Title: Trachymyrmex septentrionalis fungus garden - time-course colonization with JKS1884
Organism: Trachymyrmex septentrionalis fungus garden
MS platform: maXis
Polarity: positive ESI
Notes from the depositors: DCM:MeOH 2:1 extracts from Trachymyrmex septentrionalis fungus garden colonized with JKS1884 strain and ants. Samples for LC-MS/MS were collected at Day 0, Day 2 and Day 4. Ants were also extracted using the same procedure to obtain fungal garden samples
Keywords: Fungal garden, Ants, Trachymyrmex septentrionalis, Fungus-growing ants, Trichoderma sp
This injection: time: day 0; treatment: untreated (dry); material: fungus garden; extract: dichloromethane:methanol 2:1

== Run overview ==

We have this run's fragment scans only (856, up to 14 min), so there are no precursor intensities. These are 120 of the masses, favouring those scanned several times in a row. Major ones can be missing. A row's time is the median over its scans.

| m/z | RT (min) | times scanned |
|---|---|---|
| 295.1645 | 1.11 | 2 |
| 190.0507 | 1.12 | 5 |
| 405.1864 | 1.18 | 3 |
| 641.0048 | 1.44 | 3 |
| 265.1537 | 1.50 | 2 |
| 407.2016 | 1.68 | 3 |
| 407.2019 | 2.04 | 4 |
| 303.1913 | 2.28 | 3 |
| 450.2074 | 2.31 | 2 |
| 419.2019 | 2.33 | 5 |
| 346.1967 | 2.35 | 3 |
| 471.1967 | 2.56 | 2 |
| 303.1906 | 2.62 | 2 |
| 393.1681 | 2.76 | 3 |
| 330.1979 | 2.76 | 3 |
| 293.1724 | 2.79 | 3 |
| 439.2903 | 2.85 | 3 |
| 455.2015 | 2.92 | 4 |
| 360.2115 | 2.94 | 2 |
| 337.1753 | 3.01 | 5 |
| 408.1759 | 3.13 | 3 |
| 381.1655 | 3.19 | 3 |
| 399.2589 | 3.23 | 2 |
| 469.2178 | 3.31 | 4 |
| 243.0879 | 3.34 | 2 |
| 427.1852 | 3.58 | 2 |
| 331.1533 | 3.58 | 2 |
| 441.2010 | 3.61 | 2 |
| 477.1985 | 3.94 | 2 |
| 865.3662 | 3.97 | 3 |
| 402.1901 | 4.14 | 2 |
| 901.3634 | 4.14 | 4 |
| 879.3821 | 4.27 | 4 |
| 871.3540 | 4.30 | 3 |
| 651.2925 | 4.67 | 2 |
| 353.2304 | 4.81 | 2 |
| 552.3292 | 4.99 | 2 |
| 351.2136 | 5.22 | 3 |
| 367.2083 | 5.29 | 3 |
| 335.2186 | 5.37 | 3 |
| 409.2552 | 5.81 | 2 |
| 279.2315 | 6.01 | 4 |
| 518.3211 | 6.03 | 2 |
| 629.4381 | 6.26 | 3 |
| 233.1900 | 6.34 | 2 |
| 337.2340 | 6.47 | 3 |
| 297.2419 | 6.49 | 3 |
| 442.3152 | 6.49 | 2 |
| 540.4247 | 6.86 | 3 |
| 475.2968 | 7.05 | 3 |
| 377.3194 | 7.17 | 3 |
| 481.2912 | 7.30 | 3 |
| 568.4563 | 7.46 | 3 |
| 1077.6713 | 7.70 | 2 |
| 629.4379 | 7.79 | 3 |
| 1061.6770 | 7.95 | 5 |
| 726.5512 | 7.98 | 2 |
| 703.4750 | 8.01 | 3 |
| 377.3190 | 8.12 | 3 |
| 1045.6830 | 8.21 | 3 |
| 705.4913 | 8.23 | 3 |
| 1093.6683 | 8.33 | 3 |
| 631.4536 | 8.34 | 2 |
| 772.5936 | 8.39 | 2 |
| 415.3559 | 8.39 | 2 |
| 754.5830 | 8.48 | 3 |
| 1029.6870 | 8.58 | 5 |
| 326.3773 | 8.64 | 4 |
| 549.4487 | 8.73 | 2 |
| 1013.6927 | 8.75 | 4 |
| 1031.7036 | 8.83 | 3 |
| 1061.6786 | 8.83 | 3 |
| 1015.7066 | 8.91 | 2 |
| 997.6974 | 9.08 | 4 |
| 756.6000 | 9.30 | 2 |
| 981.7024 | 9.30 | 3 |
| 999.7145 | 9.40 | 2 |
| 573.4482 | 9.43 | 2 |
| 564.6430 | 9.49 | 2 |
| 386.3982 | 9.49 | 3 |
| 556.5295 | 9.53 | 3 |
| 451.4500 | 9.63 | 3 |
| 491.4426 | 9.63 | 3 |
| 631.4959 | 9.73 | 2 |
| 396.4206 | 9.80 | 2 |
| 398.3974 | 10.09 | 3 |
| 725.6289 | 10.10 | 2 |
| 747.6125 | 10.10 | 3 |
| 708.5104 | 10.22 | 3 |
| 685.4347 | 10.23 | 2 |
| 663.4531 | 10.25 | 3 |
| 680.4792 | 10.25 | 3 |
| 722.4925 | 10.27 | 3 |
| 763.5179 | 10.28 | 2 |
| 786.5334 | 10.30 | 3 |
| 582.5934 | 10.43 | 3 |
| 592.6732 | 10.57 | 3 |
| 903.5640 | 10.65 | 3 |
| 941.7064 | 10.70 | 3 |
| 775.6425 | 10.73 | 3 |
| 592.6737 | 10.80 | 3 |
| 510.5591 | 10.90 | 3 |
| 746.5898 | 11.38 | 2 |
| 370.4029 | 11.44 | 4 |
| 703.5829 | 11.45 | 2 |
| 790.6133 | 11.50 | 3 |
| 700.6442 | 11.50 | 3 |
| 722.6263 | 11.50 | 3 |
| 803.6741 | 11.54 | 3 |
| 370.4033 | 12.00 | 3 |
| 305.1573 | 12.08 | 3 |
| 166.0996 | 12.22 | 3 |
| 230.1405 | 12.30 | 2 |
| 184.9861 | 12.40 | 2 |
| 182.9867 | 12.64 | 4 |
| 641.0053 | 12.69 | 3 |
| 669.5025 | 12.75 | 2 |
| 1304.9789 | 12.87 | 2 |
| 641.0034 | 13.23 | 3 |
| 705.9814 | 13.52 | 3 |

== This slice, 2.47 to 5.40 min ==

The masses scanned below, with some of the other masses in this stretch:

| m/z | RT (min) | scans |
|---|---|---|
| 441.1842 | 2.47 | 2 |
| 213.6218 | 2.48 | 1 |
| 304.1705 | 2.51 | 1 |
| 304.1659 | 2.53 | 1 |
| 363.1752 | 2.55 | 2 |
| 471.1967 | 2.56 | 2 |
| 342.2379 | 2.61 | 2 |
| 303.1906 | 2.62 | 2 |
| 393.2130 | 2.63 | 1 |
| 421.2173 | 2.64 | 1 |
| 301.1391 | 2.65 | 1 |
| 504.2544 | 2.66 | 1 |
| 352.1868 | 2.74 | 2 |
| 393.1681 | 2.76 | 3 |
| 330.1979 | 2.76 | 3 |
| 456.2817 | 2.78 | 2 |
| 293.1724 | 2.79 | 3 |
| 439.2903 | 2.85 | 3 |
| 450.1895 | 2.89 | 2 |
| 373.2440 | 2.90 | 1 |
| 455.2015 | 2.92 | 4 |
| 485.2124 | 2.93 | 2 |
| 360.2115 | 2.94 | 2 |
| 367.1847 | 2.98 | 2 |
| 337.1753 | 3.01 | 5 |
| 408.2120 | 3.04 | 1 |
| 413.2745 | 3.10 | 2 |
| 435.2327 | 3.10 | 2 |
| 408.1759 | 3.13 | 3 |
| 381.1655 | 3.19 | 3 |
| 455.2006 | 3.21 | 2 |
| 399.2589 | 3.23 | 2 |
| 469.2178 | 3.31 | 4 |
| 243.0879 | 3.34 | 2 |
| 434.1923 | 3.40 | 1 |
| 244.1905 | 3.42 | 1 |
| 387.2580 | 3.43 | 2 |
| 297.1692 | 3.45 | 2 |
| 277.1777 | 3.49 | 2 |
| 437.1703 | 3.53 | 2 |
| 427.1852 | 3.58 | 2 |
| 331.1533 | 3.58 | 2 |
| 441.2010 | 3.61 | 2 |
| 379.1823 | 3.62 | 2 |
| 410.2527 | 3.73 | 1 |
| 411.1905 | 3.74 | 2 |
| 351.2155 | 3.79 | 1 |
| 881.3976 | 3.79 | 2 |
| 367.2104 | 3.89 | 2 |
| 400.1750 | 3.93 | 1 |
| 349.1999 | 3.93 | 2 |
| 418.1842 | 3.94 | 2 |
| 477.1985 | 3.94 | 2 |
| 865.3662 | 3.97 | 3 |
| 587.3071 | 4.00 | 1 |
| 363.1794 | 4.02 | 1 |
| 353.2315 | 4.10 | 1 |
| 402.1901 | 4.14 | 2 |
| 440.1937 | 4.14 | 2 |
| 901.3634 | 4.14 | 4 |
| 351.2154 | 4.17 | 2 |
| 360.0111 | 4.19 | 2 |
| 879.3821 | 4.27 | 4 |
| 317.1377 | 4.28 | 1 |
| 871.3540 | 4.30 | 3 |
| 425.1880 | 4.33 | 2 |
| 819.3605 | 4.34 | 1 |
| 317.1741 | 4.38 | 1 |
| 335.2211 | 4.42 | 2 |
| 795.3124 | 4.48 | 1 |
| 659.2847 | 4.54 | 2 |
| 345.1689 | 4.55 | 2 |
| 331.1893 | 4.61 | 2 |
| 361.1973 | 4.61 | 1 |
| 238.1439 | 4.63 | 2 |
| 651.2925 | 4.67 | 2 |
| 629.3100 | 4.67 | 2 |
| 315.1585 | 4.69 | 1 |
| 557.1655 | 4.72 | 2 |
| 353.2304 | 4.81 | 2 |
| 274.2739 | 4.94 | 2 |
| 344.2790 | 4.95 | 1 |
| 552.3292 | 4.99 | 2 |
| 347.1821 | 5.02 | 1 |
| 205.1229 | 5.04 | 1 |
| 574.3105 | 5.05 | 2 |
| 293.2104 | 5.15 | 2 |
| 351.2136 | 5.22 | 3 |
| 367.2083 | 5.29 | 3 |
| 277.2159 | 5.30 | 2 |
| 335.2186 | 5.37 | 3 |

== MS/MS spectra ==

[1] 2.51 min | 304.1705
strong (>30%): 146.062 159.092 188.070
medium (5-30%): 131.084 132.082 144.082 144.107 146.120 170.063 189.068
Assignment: Small ions: 144.082 C10H10N+, 132.082 C9H10N+.

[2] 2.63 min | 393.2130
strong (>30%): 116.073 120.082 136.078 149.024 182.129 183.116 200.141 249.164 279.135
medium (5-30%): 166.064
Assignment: Small ions: 120.082 C8H10N+. Commonly read as 120.082 (phenylalanine immonium), though other structures fit.

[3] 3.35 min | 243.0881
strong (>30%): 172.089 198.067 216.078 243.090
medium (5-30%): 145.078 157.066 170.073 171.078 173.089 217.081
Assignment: lumichrome, C12H10N4O2, [M+H]+, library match (level 2). SMILES Cc1cc2nc3nc(O)nc(O)c3nc2cc1C. Belongs to Organoheterocyclic compounds > Pteridines and derivatives.
Annotated peaks:
145.078: C9H9N2+ (C3H2N2O2 lost)
170.073: C10H8N3+ (C2H3NO2 lost)
198.067: C11H8N3O+ (CH3NO lost)
216.078: C11H10N3O2+ (HCN lost)
243.090: C12H11N4O2+ precursor

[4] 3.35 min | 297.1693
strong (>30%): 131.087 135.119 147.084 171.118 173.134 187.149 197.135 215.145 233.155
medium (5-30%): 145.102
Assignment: C16H25O5+; most likely C16H24O5 as [M+H]+. No structure assigned.
Annotated peaks:
131.087: C10H11+
135.119: C10H15+
145.102: C11H13+
171.118: C13H15+
173.134: C13H17+
187.149: C14H19+
215.145: C15H19O+
233.155: C15H21O2+ (CH2O2 + H2O lost)

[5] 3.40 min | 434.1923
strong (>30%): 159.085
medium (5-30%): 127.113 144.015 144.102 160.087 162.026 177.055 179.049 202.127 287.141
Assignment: C18H32N3O7S+; most likely C18H31N3O7S as [M+H]+. No structure assigned. A better scan would help confirm this.
Structure candidates for C18H31N3O7S [M+H]+, most likely first:
0.14 CCCCCC(=O)CCSCC(NC(=O)CCC(N)C(=O)O)C(=O)NCC(=O)O (in silico)
0.86 other
Annotated peaks:
127.113: C8H15O+
144.102: C7H14NO2+
159.085: C8H15OS+
162.026: C8H6N2S+•
177.055: C10H9O3+
202.127: C10H20NOS+
287.141: C16H19N2O3+

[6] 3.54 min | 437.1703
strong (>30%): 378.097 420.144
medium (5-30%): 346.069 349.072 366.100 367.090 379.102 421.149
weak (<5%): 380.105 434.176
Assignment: Level 4: C19H30N2O7 | [M+K]+.
Annotated peaks:
349.072: C15H18KO7+ (C4H12N2 lost)
367.090: C14H20KN2O7+ (C5H10 lost)
378.097: C16H21KNO7+ (C3H9N lost)
420.144: C19H27KNO7+ (NH3 lost)

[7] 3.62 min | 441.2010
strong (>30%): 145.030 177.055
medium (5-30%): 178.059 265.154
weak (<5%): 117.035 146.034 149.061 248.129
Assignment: [M+H]+ of C24H28N2O6. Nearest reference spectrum Diferuloyl putrescine, COc1cc(C=CC(=O)NCCCCNC(=O)C=Cc2ccc(O)c(OC)c2)ccc1O; the fit is partial, so an isomer is as likely. Compound class: Phenols.
Annotated peaks:
145.030: C9H5O2+
149.061: C9H9O2+
177.055: C10H9O3+
248.129: C14H18NO3+

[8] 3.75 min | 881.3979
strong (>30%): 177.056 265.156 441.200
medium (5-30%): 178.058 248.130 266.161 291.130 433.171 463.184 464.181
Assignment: Composition C48H57N4O12+; not identified further.
Annotated peaks:
177.056: C10H9O3+
248.130: C14H18NO3+
265.156: C14H21N2O3+
291.130: C10H19N4O6+

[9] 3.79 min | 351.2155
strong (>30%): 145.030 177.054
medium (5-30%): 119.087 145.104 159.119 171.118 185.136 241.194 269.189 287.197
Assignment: Composition C20H31O5+; not identified further. A better scan would help confirm this.

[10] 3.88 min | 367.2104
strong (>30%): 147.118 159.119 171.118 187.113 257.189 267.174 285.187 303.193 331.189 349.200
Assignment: C20H31O6+; most likely C20H30O6 as [M+H]+. No structure assigned.

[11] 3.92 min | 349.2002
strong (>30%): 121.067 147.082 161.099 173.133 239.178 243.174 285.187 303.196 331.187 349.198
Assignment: Elutes with scan 10, and the two masses fit one molecule, C20H30O6, as [M+H]+ there and [M+H-H2O]+ here. Going by this scan only: Precursor loses CH2O2 to 303.196, CH2O2 + H2O to 285.187. Small ions: 173.133 C13H17+.

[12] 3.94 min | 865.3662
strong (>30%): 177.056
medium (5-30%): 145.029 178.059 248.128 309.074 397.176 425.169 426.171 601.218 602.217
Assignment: C47H53N4O12+; most likely C47H52N4O12 as [M+H]+. No structure assigned.
Annotated peaks:
145.029: C9H5O2+
177.056: C10H9O3+
309.074: C13H13N2O7+

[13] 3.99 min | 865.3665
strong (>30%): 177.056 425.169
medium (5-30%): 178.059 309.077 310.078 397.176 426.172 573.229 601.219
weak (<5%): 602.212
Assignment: C47H53N4O12+; most likely C47H52N4O12 as [M+H]+. No structure assigned.
Annotated peaks:
177.056: C10H9O3+

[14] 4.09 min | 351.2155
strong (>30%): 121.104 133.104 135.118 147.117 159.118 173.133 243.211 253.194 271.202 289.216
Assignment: C20H31O5+; most likely C20H30O5 as [M+H]+. No structure assigned.
Annotated peaks:
135.118: C10H15+
147.117: C11H15+
159.118: C12H15+
173.133: C13H17+
243.211: C18H27+
289.216: C19H29O2+ (CH2O3 lost)

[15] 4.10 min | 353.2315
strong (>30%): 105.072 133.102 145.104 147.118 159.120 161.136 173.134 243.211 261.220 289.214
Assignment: Tentative composition C20H33O5+. A better scan would help confirm this.

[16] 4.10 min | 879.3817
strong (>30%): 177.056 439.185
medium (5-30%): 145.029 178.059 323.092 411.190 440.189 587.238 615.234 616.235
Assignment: C48H55N4O12+; most likely C48H54N4O12 as [M+H]+. No structure assigned.
Annotated peaks:
145.029: C9H5O2+
177.056: C10H9O3+
587.238: C28H35N4O10+

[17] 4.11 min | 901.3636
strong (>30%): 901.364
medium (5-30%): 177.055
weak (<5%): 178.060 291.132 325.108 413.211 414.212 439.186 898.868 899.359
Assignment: Tentative composition C48H54N4NaO12+. This ion alone may not settle the call.
Annotated peaks:
177.055: C10H9O3+

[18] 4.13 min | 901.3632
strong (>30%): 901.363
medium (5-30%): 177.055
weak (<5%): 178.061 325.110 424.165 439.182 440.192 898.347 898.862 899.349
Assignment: Tentative composition C48H54N4NaO12+. This ion alone may not settle the call.
Annotated peaks:
177.055: C10H9O3+
178.061: C8H8N3O2+
901.363: C48H54N4NaO12+ precursor

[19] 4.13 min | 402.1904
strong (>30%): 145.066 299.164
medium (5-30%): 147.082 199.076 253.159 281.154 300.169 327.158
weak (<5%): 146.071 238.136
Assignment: Tentative composition C22H28NO6+.

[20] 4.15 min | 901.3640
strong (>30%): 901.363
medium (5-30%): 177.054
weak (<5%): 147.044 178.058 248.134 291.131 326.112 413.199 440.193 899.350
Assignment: Tentative composition C48H54N4NaO12+. This ion alone may not settle the call.
Annotated peaks:
147.044: C9H7O2+
177.054: C8H10NaO3+
901.363: C48H54N4NaO12+ precursor

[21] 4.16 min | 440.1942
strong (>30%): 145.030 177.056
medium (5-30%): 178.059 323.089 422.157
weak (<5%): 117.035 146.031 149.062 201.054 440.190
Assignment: Reads as metal adduct ion.

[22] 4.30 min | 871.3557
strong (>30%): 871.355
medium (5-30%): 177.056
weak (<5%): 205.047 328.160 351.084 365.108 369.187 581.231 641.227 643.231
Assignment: Tentative composition C47H52N4NaO11+. This ion alone may not settle the call.
Annotated peaks:
177.056: C10H9O3+

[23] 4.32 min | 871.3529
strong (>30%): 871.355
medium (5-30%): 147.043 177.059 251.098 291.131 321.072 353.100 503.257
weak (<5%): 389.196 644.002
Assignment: Tentative composition C47H52N4NaO11+. This ion alone may not settle the call.
Annotated peaks:
147.043: C7H8NaO2+
177.059: C13H7N+•
251.098: C5H16N4NaO6+
871.355: C47H52N4NaO11+ precursor

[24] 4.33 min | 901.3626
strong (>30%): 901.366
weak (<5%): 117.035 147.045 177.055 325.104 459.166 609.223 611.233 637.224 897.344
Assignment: C48H54N4NaO12+; most likely C48H54N4O12 as [M+Na]+. No structure assigned. This ion alone may not settle the call.
Annotated peaks:
147.045: C9H7O2+
177.055: C10H9O3+
901.366: C48H54N4NaO12+ precursor

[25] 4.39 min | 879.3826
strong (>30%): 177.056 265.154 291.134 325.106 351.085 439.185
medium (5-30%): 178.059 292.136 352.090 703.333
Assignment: C48H55N4O12+; most likely C48H54N4O12 as [M+H]+. No structure assigned.
Annotated peaks:
177.056: C10H9O3+
265.154: C14H21N2O3+
291.134: C15H19N2O4+
325.106: C14H17N2O7+
351.085: C15H15N2O8+

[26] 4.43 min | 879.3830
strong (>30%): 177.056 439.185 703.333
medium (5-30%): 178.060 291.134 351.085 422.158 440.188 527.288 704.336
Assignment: Tentative composition C48H55N4O12+.
Annotated peaks:
177.056: C10H9O3+
291.134: C15H19N2O4+

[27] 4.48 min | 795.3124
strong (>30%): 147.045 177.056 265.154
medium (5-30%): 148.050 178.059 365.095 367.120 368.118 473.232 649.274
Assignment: Tentative composition C44H47N2O12+.
Annotated peaks:
147.045: C9H7O2+
177.056: C10H9O3+
365.095: C23H13N2O3+
367.120: C21H19O6+
368.118: C23H16N2O3+•
649.274: C42H37N2O5+

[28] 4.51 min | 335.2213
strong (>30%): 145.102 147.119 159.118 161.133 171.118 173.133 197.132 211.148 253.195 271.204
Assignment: C20H31O4+; most likely C20H30O4 as [M+H]+. No structure assigned.
Annotated peaks:
145.102: C11H13+
159.118: C12H15+
161.133: C12H17+
171.118: C13H15+
173.133: C13H17+
253.195: C19H25+

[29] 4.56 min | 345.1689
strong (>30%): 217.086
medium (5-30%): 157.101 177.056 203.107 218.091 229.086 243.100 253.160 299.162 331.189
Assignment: C20H25O5+; most likely C20H24O5 as [M+H]+. No structure assigned. Class: Prenol lipids.
Structure candidates for C20H24O5 [M+H]+, most likely first:
0.19 CC(C(=O)O)c1ccc2c(c1)C(=O)CC1C(C)(C(=O)O)CCCC21C (in silico)
0.05 CC1(C(=O)O)CCCC2(C)C3=C(CCC12)C(=O)C1=C(CC3)C(=O)OC1
0.76 other
Annotated peaks:
157.101: C12H13+
177.056: C10H9O3+
203.107: C13H15O2+
217.086: C13H13O3+
229.086: C14H13O3+
253.160: C18H21O+ (C2H4O4 lost)

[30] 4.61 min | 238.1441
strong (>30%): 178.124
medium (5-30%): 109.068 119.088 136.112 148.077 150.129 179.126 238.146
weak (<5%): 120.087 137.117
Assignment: C13H20NO3+; most likely C13H19NO3 as [M+H]+. No structure assigned. A better scan would help confirm this.
Annotated peaks:
136.112: C9H14N+
148.077: C9H10NO+ (C4H10O2 lost)
150.129: C10H16N+ (C3H4O3 lost)
178.124: C11H16NO+ (C2H4O2 lost)
238.146: C13H20NO3+ precursor

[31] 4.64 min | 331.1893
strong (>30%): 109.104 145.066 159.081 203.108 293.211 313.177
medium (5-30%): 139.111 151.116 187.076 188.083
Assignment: C20H27O4+; most likely C20H26O4 as [M+H]+. No structure assigned.
Annotated peaks:
145.066: C10H9O+
159.081: C11H11O+
187.076: C12H11O2+
203.108: C13H15O2+

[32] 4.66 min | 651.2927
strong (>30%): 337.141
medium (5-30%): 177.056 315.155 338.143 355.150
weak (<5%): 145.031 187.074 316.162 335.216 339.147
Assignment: Composition C38H44NaO8+; not identified further. This ion alone may not settle the call.
Annotated peaks:
177.056: C10H9O3+
337.141: C19H22NaO4+
355.150: C28H19+

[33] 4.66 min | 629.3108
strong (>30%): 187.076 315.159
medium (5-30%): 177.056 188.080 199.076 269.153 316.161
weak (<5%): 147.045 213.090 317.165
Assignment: Composition C38H45O8+; not identified further. Class: Prenol lipids.
Annotated peaks:
177.056: C10H9O3+
187.076: C12H11O2+
199.076: C13H11O2+
269.153: C18H21O2+
315.159: C19H23O4+

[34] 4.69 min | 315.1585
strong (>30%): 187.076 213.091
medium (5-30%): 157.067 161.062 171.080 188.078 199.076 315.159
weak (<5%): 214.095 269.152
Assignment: [M+H]+ of C19H22O4; best candidate, uncertain: CC(=O)c1ccc2c(c1)C(=O)CC1C(C)(C(=O)O)CCCC21C. Class: Prenol lipids.
Structure candidates for C19H22O4 [M+H]+, most likely first:
0.59 CC(=O)c1ccc2c(c1)C(=O)CC1C(C)(C(=O)O)CCCC21C
0.41 other
Annotated peaks:
171.080: C12H11O+
187.076: C12H11O2+
199.076: C13H11O2+
213.091: C14H13O2+
315.159: C19H23O4+ precursor

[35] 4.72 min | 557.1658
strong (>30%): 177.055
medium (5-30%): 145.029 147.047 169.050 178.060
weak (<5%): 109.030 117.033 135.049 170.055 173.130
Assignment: Composition C28H29O12+; not identified further.
Annotated peaks:
145.029: C9H5O2+
169.050: C8H9O4+
177.055: C10H9O3+

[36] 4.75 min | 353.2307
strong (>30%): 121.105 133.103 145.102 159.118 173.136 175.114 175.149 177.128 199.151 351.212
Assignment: Tentative composition C20H33O5+. A better scan would help confirm this. Some main peaks are unassigned, so the spectrum may be mixed.

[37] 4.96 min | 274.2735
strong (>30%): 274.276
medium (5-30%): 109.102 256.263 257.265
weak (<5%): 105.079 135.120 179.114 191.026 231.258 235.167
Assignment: C16H36NO2+; most likely C16H35NO2 as [M+H]+. No structure assigned.

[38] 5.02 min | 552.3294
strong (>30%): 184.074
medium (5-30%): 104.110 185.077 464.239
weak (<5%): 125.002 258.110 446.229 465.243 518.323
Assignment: Tentatively the lipid LPC 18:2;O2 (C26H50NO9P, [M+H]+). A better scan would help confirm this.
Annotated peaks:
184.074: C5H15NO4P+

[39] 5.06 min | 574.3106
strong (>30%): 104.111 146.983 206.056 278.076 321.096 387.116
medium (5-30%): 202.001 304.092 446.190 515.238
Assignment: Elutes with scan 38, and the two masses fit one molecule, C26H50NO9P, as [M+H]+ there and [M+Na]+ here. So this ion is probably C26H50NNaO9P+.
Annotated peaks:
146.983: C2H5NaO4P+
206.056: C5H14NNaO4P+
515.238: C23H41NaO9P+ (C3H9N lost)

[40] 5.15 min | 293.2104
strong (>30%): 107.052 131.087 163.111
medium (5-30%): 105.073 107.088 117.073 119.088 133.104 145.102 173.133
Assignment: Composition C18H29O3+; not identified further. A better scan would help confirm this. Some main peaks are unassigned, so the spectrum may be mixed.

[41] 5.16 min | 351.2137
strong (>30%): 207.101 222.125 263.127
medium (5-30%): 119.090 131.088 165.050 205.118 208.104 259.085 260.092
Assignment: C18H32NaO5+; most likely C18H32O5 as [M+Na]+. No structure assigned. A better scan would help confirm this.
Annotated peaks:
207.101: C10H16NaO3+
263.127: C13H20NaO4+ (C5H12O lost)

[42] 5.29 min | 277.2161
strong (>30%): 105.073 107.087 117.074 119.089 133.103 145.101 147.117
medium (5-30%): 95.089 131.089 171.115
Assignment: Composition C18H29O2+; not identified further. Some main peaks are unassigned, so the spectrum may be mixed.

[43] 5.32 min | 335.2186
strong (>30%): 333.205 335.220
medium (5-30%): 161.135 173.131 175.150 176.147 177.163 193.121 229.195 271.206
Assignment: C18H32NaO4+; most likely C18H32O4 as [M+Na]+. No structure assigned.

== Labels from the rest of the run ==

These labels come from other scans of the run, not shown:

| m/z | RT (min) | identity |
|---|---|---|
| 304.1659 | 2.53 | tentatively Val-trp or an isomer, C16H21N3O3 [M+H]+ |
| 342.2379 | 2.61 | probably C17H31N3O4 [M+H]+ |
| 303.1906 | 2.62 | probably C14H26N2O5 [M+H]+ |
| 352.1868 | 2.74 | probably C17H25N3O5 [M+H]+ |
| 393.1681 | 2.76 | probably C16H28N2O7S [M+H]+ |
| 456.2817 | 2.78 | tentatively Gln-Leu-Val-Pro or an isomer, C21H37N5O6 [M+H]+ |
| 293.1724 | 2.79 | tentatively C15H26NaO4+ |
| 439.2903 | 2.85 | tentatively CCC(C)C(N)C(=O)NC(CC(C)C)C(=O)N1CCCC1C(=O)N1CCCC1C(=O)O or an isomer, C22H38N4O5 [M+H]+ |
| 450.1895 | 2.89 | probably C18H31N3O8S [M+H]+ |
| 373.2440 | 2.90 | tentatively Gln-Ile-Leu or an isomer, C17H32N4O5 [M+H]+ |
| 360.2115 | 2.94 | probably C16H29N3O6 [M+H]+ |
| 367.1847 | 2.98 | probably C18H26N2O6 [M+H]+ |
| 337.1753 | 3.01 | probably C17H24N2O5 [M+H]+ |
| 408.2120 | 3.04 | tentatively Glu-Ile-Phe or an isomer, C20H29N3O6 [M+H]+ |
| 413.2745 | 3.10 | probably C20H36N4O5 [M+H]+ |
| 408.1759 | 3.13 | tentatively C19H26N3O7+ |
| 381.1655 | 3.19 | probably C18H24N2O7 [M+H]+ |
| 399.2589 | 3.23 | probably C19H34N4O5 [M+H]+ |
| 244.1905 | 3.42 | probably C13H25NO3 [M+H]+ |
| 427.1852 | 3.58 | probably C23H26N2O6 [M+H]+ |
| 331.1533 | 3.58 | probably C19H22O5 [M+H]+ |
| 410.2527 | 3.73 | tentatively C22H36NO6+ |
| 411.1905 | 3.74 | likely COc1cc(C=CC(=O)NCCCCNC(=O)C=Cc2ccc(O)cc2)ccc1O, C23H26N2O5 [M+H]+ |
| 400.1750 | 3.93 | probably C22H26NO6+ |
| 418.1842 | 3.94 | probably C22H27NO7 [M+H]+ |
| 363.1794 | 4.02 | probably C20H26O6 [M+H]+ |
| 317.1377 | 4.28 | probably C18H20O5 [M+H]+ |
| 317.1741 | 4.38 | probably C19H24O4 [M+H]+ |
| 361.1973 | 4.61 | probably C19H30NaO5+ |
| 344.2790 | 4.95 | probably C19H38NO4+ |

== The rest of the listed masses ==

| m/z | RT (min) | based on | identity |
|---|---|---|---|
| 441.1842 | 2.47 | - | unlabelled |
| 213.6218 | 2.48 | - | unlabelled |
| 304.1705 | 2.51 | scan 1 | unlabelled |
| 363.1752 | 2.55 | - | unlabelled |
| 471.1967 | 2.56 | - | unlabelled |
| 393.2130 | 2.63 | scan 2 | unlabelled |
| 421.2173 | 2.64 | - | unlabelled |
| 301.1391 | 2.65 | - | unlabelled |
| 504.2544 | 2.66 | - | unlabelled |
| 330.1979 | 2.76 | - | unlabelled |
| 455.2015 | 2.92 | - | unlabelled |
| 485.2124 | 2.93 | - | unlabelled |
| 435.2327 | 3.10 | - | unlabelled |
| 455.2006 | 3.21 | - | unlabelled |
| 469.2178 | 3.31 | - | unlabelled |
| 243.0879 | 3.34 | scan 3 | putatively lumichrome, C12H10N4O2 [M+H]+ |
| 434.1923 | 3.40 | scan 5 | probably C18H31N3O7S [M+H]+ |
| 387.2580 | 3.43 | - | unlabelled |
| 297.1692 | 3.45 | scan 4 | probably C16H24O5 [M+H]+ |
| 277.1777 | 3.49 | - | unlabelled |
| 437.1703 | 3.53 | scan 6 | probably C19H30N2O7 [M+K]+ |
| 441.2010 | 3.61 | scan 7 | tentatively Diferuloyl putrescine or an isomer, C24H28N2O6 [M+H]+ |
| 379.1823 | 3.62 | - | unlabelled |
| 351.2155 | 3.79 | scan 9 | probably C20H31O5+ |
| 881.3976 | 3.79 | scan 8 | C48H57N4O12+ |
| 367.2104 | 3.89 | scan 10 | probably C20H30O6 [M+H]+ |
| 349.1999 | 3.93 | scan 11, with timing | probably [M+H-H2O]+ of the molecule that gives 367.2104 (C20H30O6) |
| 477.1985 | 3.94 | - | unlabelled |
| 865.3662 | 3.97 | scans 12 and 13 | probably C47H52N4O12 [M+H]+ |
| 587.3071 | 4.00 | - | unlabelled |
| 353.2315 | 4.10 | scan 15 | tentatively C20H33O5+ |
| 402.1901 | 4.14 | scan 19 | tentatively C22H28NO6+ |
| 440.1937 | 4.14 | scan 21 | probably a metal adduct ion |
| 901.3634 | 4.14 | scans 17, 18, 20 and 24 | probably C48H54N4O12 [M+Na]+ |
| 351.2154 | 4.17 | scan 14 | probably C20H30O5 [M+H]+ |
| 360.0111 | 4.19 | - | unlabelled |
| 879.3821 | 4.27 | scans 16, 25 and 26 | probably C48H54N4O12 [M+H]+ |
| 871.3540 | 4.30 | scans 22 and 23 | tentatively C47H52N4NaO11+ |
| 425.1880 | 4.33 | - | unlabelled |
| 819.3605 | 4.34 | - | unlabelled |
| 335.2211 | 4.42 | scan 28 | probably C20H30O4 [M+H]+ |
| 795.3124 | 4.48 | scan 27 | tentatively C44H47N2O12+ |
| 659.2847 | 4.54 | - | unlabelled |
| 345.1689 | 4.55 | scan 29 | probably C20H24O5 [M+H]+ |
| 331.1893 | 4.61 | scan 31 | probably C20H26O4 [M+H]+ |
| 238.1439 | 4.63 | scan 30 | probably C13H19NO3 [M+H]+ |
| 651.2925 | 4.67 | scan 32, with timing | probably [2M+Na]+ of the molecule that gives 315.1585 (tentatively CC(=O)c1ccc2c(c1)C(=O)CC1C(C)(C(=O)O)CCCC21C) |
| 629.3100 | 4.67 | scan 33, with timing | probably [2M+H]+ of the molecule that gives 315.1585 (tentatively CC(=O)c1ccc2c(c1)C(=O)CC1C(C)(C(=O)O)CCCC21C) |
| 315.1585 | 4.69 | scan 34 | tentatively CC(=O)c1ccc2c(c1)C(=O)CC1C(C)(C(=O)O)CCCC21C, C19H22O4 [M+H]+ |
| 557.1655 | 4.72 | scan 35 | C28H29O12+ |
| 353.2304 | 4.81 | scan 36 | tentatively C20H33O5+ (the spectrum may be mixed) |
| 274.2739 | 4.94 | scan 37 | probably C16H35NO2 [M+H]+ |
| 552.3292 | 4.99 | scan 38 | tentatively LPC 18:2;O2, C26H50NO9P [M+H]+ |
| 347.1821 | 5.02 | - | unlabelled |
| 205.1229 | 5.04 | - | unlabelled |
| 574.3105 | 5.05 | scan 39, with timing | probably [M+Na]+ of the molecule that gives 552.3292 (tentatively LPC 18:2;O2) |
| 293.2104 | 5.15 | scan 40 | probably C18H29O3+ (the spectrum may be mixed) |
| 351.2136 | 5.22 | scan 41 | probably C18H32O5 [M+Na]+ |
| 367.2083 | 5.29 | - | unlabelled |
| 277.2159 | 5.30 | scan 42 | probably C18H29O2+ (the spectrum may be mixed) |
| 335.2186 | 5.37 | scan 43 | probably C18H32O4 [M+Na]+ |

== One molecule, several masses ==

- At 3.89 min, 2 masses probably come from one molecule, C20H30O6: 367.2104 [M+H]+ and 349.1999 [M+H-H2O]+.
- At 4.69 min, 3 masses probably come from one molecule, tentatively CC(=O)c1ccc2c(c1)C(=O)CC1C(C)(C(=O)O)CCCC21C (C19H22O4): 315.1585 [M+H]+, 629.3100 [2M+H]+ and 651.2925 [2M+Na]+.
- At 4.99 min, 2 masses probably come from one molecule, tentatively LPC 18:2;O2 (C26H50NO9P): 552.3292 [M+H]+ and 574.3105 [M+Na]+.